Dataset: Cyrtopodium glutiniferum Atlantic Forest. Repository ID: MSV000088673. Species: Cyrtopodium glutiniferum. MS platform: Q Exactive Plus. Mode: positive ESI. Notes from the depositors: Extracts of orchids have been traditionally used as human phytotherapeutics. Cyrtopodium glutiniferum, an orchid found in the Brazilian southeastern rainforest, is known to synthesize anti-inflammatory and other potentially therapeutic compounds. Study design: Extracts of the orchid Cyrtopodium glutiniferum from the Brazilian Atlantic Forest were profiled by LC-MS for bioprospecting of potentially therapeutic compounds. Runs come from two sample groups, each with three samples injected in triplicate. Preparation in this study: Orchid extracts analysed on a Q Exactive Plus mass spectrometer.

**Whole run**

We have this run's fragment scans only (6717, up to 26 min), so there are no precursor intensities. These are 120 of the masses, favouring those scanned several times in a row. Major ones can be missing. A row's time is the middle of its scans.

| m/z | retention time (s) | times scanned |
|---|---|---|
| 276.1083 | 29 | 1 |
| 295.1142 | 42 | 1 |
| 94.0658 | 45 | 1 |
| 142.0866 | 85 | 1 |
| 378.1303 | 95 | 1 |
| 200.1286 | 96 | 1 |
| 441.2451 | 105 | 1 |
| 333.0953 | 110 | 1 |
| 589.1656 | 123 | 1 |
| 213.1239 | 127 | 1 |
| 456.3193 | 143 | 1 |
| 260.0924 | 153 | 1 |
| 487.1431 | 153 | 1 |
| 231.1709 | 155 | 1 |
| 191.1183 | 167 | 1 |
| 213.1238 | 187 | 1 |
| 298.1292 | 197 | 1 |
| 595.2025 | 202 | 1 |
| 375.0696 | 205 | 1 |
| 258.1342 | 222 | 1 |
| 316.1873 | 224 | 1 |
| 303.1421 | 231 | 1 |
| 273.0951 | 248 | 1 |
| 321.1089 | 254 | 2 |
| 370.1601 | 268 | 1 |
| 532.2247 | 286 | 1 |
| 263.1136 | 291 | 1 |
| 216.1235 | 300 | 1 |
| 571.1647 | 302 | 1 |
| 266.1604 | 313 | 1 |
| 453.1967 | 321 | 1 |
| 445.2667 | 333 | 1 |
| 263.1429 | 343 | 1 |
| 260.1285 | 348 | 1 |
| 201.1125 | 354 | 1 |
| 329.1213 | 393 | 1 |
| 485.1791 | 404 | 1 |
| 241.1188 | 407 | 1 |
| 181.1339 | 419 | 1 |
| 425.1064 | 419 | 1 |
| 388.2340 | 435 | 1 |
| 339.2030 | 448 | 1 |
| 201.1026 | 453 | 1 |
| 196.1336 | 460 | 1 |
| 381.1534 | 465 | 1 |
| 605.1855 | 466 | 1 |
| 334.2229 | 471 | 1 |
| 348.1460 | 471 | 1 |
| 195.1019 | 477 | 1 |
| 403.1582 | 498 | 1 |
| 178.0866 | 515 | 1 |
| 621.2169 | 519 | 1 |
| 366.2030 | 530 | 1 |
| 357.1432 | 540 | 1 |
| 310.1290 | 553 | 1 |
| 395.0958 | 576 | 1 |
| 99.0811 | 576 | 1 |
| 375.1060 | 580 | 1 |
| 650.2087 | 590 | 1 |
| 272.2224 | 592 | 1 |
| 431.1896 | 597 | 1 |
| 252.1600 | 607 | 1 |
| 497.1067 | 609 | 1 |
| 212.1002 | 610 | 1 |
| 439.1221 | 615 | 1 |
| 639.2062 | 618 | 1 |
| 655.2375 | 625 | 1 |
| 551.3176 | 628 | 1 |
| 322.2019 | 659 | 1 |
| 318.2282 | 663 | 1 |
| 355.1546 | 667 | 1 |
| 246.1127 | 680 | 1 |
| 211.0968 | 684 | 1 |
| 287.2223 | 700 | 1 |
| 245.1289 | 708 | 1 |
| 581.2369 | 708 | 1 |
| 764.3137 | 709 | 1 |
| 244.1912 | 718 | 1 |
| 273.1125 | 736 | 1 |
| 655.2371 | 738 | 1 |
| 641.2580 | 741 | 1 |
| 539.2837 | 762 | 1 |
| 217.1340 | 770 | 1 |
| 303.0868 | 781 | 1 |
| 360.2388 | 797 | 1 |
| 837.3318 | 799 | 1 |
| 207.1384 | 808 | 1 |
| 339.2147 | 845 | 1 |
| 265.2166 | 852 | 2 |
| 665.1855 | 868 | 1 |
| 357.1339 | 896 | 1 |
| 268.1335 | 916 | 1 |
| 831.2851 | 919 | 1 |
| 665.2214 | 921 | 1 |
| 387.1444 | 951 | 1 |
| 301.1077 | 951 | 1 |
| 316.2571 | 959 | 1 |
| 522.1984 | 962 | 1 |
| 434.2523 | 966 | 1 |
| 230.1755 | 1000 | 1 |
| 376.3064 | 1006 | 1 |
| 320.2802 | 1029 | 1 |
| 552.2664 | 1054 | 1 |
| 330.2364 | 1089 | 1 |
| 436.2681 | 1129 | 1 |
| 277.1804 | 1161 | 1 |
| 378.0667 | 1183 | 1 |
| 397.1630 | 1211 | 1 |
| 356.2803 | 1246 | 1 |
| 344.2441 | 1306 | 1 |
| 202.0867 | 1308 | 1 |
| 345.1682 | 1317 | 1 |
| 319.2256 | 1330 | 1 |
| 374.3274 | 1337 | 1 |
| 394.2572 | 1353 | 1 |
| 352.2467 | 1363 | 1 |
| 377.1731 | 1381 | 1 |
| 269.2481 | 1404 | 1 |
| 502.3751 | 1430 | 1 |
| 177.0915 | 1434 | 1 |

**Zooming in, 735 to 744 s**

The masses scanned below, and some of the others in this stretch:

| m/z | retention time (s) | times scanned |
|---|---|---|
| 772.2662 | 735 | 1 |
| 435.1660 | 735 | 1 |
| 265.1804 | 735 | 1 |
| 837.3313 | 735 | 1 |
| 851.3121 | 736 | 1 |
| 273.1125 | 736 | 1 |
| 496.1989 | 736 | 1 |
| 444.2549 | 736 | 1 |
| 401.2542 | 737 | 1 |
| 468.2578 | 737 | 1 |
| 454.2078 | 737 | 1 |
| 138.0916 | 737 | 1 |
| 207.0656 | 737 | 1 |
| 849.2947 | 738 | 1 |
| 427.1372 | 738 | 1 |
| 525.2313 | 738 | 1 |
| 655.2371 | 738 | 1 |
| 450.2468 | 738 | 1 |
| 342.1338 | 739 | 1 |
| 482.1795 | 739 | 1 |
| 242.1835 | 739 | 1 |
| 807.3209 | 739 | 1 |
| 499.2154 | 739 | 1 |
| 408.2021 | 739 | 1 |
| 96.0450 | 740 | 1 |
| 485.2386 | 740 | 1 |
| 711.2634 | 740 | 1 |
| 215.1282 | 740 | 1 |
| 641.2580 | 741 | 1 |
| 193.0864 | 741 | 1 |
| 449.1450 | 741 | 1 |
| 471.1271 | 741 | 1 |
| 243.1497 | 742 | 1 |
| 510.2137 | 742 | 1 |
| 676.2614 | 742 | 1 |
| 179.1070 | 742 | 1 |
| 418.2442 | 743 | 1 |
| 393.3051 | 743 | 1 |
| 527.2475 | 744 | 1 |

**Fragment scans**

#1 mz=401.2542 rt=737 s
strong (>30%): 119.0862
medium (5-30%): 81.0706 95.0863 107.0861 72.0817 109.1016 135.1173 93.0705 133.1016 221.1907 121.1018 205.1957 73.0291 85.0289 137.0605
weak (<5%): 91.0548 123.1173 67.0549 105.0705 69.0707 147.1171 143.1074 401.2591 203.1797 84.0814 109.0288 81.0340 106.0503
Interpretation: Likely formula C21H36O7 ([M+H]+, ion C21H37O7+).
Annotated peaks:
  73.0291 C3H5O2+
  81.0706 C6H9+
  85.0289 C4H5O2+
  91.0548 C7H7+
  93.0705 C7H9+
  95.0863 C7H11+
  107.0861 C8H11+
  109.1016 C8H13+
  119.0862 C9H11+
  121.1018 C9H13+
  123.1173 C9H15+
  133.1016 C10H13+
  135.1173 C10H15+
  137.0605 C8H9O2+
  205.1957 C15H25+
  221.1907 C15H25O+
  401.2591 C21H37O7+ precursor

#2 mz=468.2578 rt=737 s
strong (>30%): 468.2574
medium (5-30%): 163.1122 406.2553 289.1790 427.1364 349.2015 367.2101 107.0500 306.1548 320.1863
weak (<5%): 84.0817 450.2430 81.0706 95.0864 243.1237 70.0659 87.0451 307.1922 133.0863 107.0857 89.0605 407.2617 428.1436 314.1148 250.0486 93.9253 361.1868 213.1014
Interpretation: Best ion formula, uncertain: C22H39NNaO8+. This ion alone may not settle the call.
Annotated peaks:
  70.0659 C4H8N+
  81.0706 C6H9+
  84.0817 C5H10N+
  87.0451 C4H7O2+
  89.0605 C4H9O2+
  95.0864 C7H11+
  107.0500 C7H7O+
  107.0857 C8H11+
  133.0863 C6H13O3+
  163.1122 C11H15O+
  213.1014 C10H15NO4+•
  243.1237 C12H19O5+
  289.1790 C16H26NaO3+
  306.1548 C11H25NNaO7+
  307.1922 C18H27O4+
  349.2015 C18H30NaO5+
  361.1868 C17H29O8+
  367.2101 C18H32NaO6+
  468.2574 C22H39NNaO8+ precursor

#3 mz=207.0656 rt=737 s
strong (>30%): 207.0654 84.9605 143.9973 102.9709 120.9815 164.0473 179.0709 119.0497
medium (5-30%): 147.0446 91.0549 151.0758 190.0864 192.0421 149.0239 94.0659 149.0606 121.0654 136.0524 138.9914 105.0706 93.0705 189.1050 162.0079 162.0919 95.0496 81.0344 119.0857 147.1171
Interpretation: Composition C11H11O4+; not identified further.

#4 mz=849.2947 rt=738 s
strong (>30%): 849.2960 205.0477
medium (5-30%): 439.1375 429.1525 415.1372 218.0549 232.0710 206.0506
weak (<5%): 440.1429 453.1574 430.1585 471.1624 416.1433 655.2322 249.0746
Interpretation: Likely formula C42H50O17 ([M+Na]+, ion C42H50NaO17+).
Annotated peaks:
  205.0477 C9H10NaO4+
  232.0710 C11H13NaO4+•
  453.1574 C25H25O8+
  849.2960 C42H50NaO17+ precursor

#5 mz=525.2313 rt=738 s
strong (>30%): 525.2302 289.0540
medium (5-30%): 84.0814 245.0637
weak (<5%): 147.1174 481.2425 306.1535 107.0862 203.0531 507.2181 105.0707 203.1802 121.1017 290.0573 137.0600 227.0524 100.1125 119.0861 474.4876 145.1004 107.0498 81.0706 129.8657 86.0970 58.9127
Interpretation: Fragments with one fitting formula: 147.1174 C11H15+, 121.1017 C9H13+, 119.0861 C9H11+, 107.0862 C8H11+, 105.0707 C8H9+, 100.1125 C6H14N+, 84.0814 C5H10N+. Commonly read as 84.0814 (lysine or pipecolate immonium), though other structures fit.

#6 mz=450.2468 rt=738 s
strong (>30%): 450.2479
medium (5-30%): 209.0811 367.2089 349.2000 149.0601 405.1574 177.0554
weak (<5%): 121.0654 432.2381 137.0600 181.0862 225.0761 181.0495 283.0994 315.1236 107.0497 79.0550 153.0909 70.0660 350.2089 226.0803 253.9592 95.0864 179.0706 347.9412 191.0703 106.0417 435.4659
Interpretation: Best ion formula, uncertain: C22H37NNaO7+. This ion alone may not settle the call.
Annotated peaks:
  70.0660 C4H8N+
  79.0550 C6H7+
  95.0864 C7H11+
  107.0497 C7H7O+
  121.0654 C8H9O+
  137.0600 C8H9O2+
  149.0601 C9H9O2+
  153.0909 C9H13O2+
  177.0554 C10H9O3+
  179.0706 C10H11O3+
  181.0862 C10H13O3+
  209.0811 C11H13O4+
  225.0761 C11H13O5+
  349.2000 C18H30NaO5+
  432.2381 C22H35NNaO6+
  450.2479 C22H37NNaO7+ precursor

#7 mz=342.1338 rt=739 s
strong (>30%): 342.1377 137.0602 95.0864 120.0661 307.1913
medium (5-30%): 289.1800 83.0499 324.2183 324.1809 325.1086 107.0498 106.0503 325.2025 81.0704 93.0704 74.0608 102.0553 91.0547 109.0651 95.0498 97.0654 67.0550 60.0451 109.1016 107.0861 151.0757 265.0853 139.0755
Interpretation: Precursor loses NH3 to 325.1086. Formula candidates: C19H20NO5+, score 0.65. If C19H20NO5+: assigned ions: 325.1086 C19H17O5+, 151.0757 C9H11O2+, 139.0755 C8H11O2+, 137.0602 C8H9O2+, 120.0661 C4H10NO3+, 109.1016 C8H13+, 109.0651 C7H9O+, 107.0861 C8H11+, 107.0498 C7H7O+, 106.0503 C3H8NO3+, 102.0553 C4H8NO2+, 97.0654 C6H9O+, 95.0864 C7H11+, 95.0498 C6H7O+, 93.0704 C7H9+, 91.0547 C7H7+, 83.0499 C5H7O+, 81.0704 C6H9+, 74.0608 C3H8NO+, 67.0550 C5H7+, 60.0451 C2H6NO+.

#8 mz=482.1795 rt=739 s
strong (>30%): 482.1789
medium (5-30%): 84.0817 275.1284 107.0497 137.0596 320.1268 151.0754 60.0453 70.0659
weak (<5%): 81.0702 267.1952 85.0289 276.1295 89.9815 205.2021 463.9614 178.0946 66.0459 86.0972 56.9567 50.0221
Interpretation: Precursor loses C6H10O5 to 320.1268. Fragments with one fitting formula: 107.0497 C7H7O+, 86.0972 C5H12N+, 85.0289 C4H5O2+, 84.0817 C5H10N+, 81.0702 C6H9+, 70.0659 C4H8N+. Commonly read as 84.0817 (lysine or pipecolate immonium), 70.0659 (proline immonium), though other structures fit.

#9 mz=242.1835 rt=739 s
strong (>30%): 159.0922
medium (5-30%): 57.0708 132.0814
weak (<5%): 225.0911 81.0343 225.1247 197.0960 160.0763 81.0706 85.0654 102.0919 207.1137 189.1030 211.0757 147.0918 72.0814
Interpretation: No confident match or formula.

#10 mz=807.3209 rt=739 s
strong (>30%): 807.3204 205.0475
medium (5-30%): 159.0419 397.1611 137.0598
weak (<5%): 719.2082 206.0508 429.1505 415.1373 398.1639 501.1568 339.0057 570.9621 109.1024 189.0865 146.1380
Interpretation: Best ion formula, uncertain: C41H52NaO15+.
Annotated peaks:
  109.1024 C8H13+
  137.0598 C8H9O2+
  159.0419 C8H8NaO2+
  205.0475 C9H10NaO4+
  397.1611 C30H21O+
  429.1505 C30H21O3+
  501.1568 C29H25O8+
  807.3204 C41H52NaO15+ precursor
Chance of each structure for C41H52O15 [M+Na]+:
  0.10 COc1cc(CC(CO)C(CO)Cc2ccc(OC(CO)C(O)c3cc(OC)c(OC(CO)C(O)c4ccc(O)c(OC)c4)c(OC)c3)c(OC)c2)ccc1O (in silico)
  0.90 none of these

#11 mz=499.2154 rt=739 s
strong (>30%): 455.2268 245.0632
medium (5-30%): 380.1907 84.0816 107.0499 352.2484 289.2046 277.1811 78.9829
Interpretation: Precursor loses CO2 to 455.2268. Fragments with one fitting formula: 107.0499 C7H7O+, 84.0816 C5H10N+. Commonly read as 84.0816 (lysine or pipecolate immonium), though other structures fit.

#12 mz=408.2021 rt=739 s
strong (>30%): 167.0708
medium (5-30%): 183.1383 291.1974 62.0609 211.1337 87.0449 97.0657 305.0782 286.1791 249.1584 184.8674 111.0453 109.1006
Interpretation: Fragments with one fitting formula: 97.0657 C6H9O+, 87.0449 C4H7O2+. Formula candidates: C21H30NO7+, score 0.47.

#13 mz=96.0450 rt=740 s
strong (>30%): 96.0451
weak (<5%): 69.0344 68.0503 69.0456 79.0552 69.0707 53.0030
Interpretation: Best ion formula, uncertain: C5H6NO+.
Annotated peaks:
  53.0030 C3HO+
  68.0503 C4H6N+
  69.0344 C4H5O+
  96.0451 C5H6NO+ precursor

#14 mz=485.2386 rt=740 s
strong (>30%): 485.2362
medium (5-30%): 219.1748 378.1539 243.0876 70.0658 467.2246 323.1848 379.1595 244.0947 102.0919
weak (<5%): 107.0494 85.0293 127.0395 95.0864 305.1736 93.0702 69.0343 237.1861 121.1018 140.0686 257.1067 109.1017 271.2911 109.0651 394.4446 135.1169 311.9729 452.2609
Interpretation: Fragments with one fitting formula: 127.0395 C6H7O3+, 121.1018 C9H13+, 109.1017 C8H13+, 109.0651 C7H9O+, 107.0494 C7H7O+, 102.0919 C5H12NO+, 95.0864 C7H11+, 93.0702 C7H9+, 85.0293 C4H5O2+, 70.0658 C4H8N+, 69.0343 C4H5O+. Commonly read as 70.0658 (proline immonium), though other structures fit.

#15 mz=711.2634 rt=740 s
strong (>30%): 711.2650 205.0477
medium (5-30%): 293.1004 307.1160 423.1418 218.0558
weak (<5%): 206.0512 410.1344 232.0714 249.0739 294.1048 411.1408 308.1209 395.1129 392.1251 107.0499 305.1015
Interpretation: Likely formula C35H44O14 ([M+Na]+, ion C35H44NaO14+).
Annotated peaks:
  205.0477 C9H10NaO4+
  218.0558 C10H11NaO4+•
  249.0739 C11H14NaO5+
  293.1004 C13H18NaO6+
  307.1160 C14H20NaO6+
  711.2650 C35H44NaO14+ precursor

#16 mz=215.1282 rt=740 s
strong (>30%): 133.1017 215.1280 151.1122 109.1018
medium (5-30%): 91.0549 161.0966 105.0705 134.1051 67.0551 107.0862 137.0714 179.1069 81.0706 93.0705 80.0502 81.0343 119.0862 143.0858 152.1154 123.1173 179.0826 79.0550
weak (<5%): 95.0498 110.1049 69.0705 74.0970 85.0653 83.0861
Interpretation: Tentatively the lipid FA 11:2;O2 (C11H18O4, [M+H]+).
Annotated peaks:
  67.0551 C5H7+
  69.0705 C5H9+
  79.0550 C6H7+
  81.0343 C5H5O+
  81.0706 C6H9+
  83.0861 C6H11+
  85.0653 C5H9O+
  91.0549 C7H7+
  93.0705 C7H9+
  95.0498 C6H7O+
  105.0705 C8H9+
  107.0862 C8H11+
  109.1018 C8H13+
  119.0862 C9H11+
  123.1173 C9H15+
  133.1017 C10H13+
  143.0858 C11H11+
  151.1122 C10H15O+
  161.0966 C11H13O+
  179.1069 C11H15O2+
  215.1280 C11H19O4+ precursor

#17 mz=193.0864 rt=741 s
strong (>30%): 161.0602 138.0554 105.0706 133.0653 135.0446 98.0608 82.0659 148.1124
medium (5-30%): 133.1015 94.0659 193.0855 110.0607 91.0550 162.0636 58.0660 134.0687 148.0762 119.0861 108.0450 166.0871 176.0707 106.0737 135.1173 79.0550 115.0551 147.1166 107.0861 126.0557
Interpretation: Composition C11H13O3+; not identified further. A better scan would help confirm this.
Annotated peaks:
  79.0550 C6H7+
  91.0550 C7H7+
  105.0706 C8H9+
  107.0861 C8H11+
  115.0551 C9H7+
  119.0861 C9H11+
  133.0653 C9H9O+
  135.0446 C8H7O2+
  161.0602 C10H9O2+
  193.0855 C11H13O3+ precursor

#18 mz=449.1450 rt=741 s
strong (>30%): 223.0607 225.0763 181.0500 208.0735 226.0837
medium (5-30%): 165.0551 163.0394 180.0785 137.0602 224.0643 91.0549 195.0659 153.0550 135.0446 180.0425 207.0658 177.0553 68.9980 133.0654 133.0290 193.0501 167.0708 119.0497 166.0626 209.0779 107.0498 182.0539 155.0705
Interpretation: Composition C22H25O10+; not identified further. Likely class: Organooxygen compounds.
Annotated peaks:
  68.9980 C3HO2+
  91.0549 C7H7+
  107.0498 C7H7O+
  119.0497 C8H7O+
  133.0290 C8H5O2+
  133.0654 C9H9O+
  135.0446 C8H7O2+
  137.0602 C8H9O2+
  153.0550 C8H9O3+
  155.0705 C8H11O3+
  163.0394 C9H7O3+
  165.0551 C9H9O3+
  167.0708 C9H11O3+
  177.0553 C10H9O3+
  180.0425 C9H8O4+•
  180.0785 C10H12O3+•
  181.0500 C9H9O4+
  193.0501 C10H9O4+
  195.0659 C10H11O4+
  207.0658 C11H11O4+
  208.0735 C11H12O4+•
  223.0607 C11H11O5+
  225.0763 C11H13O5+

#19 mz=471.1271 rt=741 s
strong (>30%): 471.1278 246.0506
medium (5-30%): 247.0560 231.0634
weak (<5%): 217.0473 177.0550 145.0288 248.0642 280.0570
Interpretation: Likely formula C22H24O10 ([M+Na]+, ion C22H24NaO10+).
Annotated peaks:
  145.0288 C9H5O2+
  177.0550 C10H9O3+
  231.0634 C11H12NaO4+
  246.0506 C11H11NaO5+•
  471.1278 C22H24NaO10+ precursor

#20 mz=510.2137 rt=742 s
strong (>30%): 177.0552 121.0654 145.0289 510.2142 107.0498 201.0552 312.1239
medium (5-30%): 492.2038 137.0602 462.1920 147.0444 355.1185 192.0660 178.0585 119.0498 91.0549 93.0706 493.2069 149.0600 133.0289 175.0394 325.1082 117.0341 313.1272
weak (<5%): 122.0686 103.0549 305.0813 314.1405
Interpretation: [M+H]+ of C28H31NO8, probably Erythro-canabisine H, COc1cc(C(O)C(CO)Oc2ccc(C=CC(=O)NCCc3ccc(O)cc3)cc2OC)ccc1O. Likely class: Lignan glycosides.
Annotated peaks:
  91.0549 C7H7+ benzyl/tropylium
  93.0706 C7H9+
  103.0549 C8H7+
  107.0498 C7H7O+ hydroxybenzyl
  117.0341 C8H5O+
  119.0498 C8H7O+
  121.0654 C8H9O+
  133.0289 C8H5O2+
  137.0602 C8H9O2+
  145.0289 C9H5O2+
  147.0444 C9H7O2+ coumaroyl acylium
  149.0600 C9H9O2+
  175.0394 C10H7O3+
  177.0552 C10H9O3+ feruloyl acylium
  192.0660 C10H10NO3+
  201.0552 C12H9O3+
  312.1239 C18H18NO4+
  325.1082 C19H17O5+
  492.2038 C28H30NO7+
  510.2142 C28H32NO8+ precursor
Chance of each structure for C28H31NO8 [M+H]+:
  0.73 Erythro-canabisine H, COc1cc(C(O)C(CO)Oc2ccc(C=CC(=O)NCCc3ccc(O)cc3)cc2OC)ccc1O
  0.27 none of these

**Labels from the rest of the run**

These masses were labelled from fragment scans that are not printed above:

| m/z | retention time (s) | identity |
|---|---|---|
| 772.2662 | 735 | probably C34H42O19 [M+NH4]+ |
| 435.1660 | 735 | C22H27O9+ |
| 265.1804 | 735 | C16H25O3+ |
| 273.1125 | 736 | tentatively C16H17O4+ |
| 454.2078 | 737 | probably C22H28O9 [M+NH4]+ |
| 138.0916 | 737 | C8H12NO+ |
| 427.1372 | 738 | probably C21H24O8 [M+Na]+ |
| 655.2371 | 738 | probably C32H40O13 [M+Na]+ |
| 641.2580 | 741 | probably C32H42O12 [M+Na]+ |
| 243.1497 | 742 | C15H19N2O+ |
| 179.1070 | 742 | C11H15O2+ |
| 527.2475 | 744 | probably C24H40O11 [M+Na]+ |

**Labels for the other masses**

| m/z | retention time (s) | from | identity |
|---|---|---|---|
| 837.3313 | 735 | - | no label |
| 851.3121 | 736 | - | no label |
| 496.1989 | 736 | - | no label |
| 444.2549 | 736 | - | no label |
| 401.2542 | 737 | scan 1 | probably C21H36O7 [M+H]+ |
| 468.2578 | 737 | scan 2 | tentatively C22H39NNaO8+ |
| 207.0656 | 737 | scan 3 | probably C11H11O4+ |
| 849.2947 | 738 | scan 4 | probably C42H50O17 [M+Na]+ |
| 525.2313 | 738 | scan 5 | no label |
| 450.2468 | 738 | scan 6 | tentatively C22H37NNaO7+ |
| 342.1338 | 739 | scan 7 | no label |
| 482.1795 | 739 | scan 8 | no label |
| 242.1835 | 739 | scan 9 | no label |
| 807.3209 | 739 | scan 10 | tentatively C41H52NaO15+ |
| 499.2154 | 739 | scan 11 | no label |
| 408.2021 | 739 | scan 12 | no label |
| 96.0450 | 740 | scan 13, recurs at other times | tentatively C5H6NO+ (perhaps background, or a peak's tail) |
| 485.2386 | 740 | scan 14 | no label |
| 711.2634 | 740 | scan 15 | probably C35H44O14 [M+Na]+ |
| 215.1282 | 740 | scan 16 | tentatively FA 11:2;O2, C11H18O4 [M+H]+ |
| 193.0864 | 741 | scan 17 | probably C11H13O3+ |
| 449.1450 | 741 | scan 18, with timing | probably [M+H]+ of the molecule that gives 471.1271 (C22H24O10) |
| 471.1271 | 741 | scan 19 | probably C22H24O10 [M+Na]+ |
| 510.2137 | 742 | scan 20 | likely Erythro-canabisine H, C28H31NO8 [M+H]+ |
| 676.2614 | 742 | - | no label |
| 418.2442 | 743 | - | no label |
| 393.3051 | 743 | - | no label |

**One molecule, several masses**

- At 741 s, 2 masses probably come from one molecule, C22H24O10: 471.1271 [M+Na]+ and 449.1450 [M+H]+.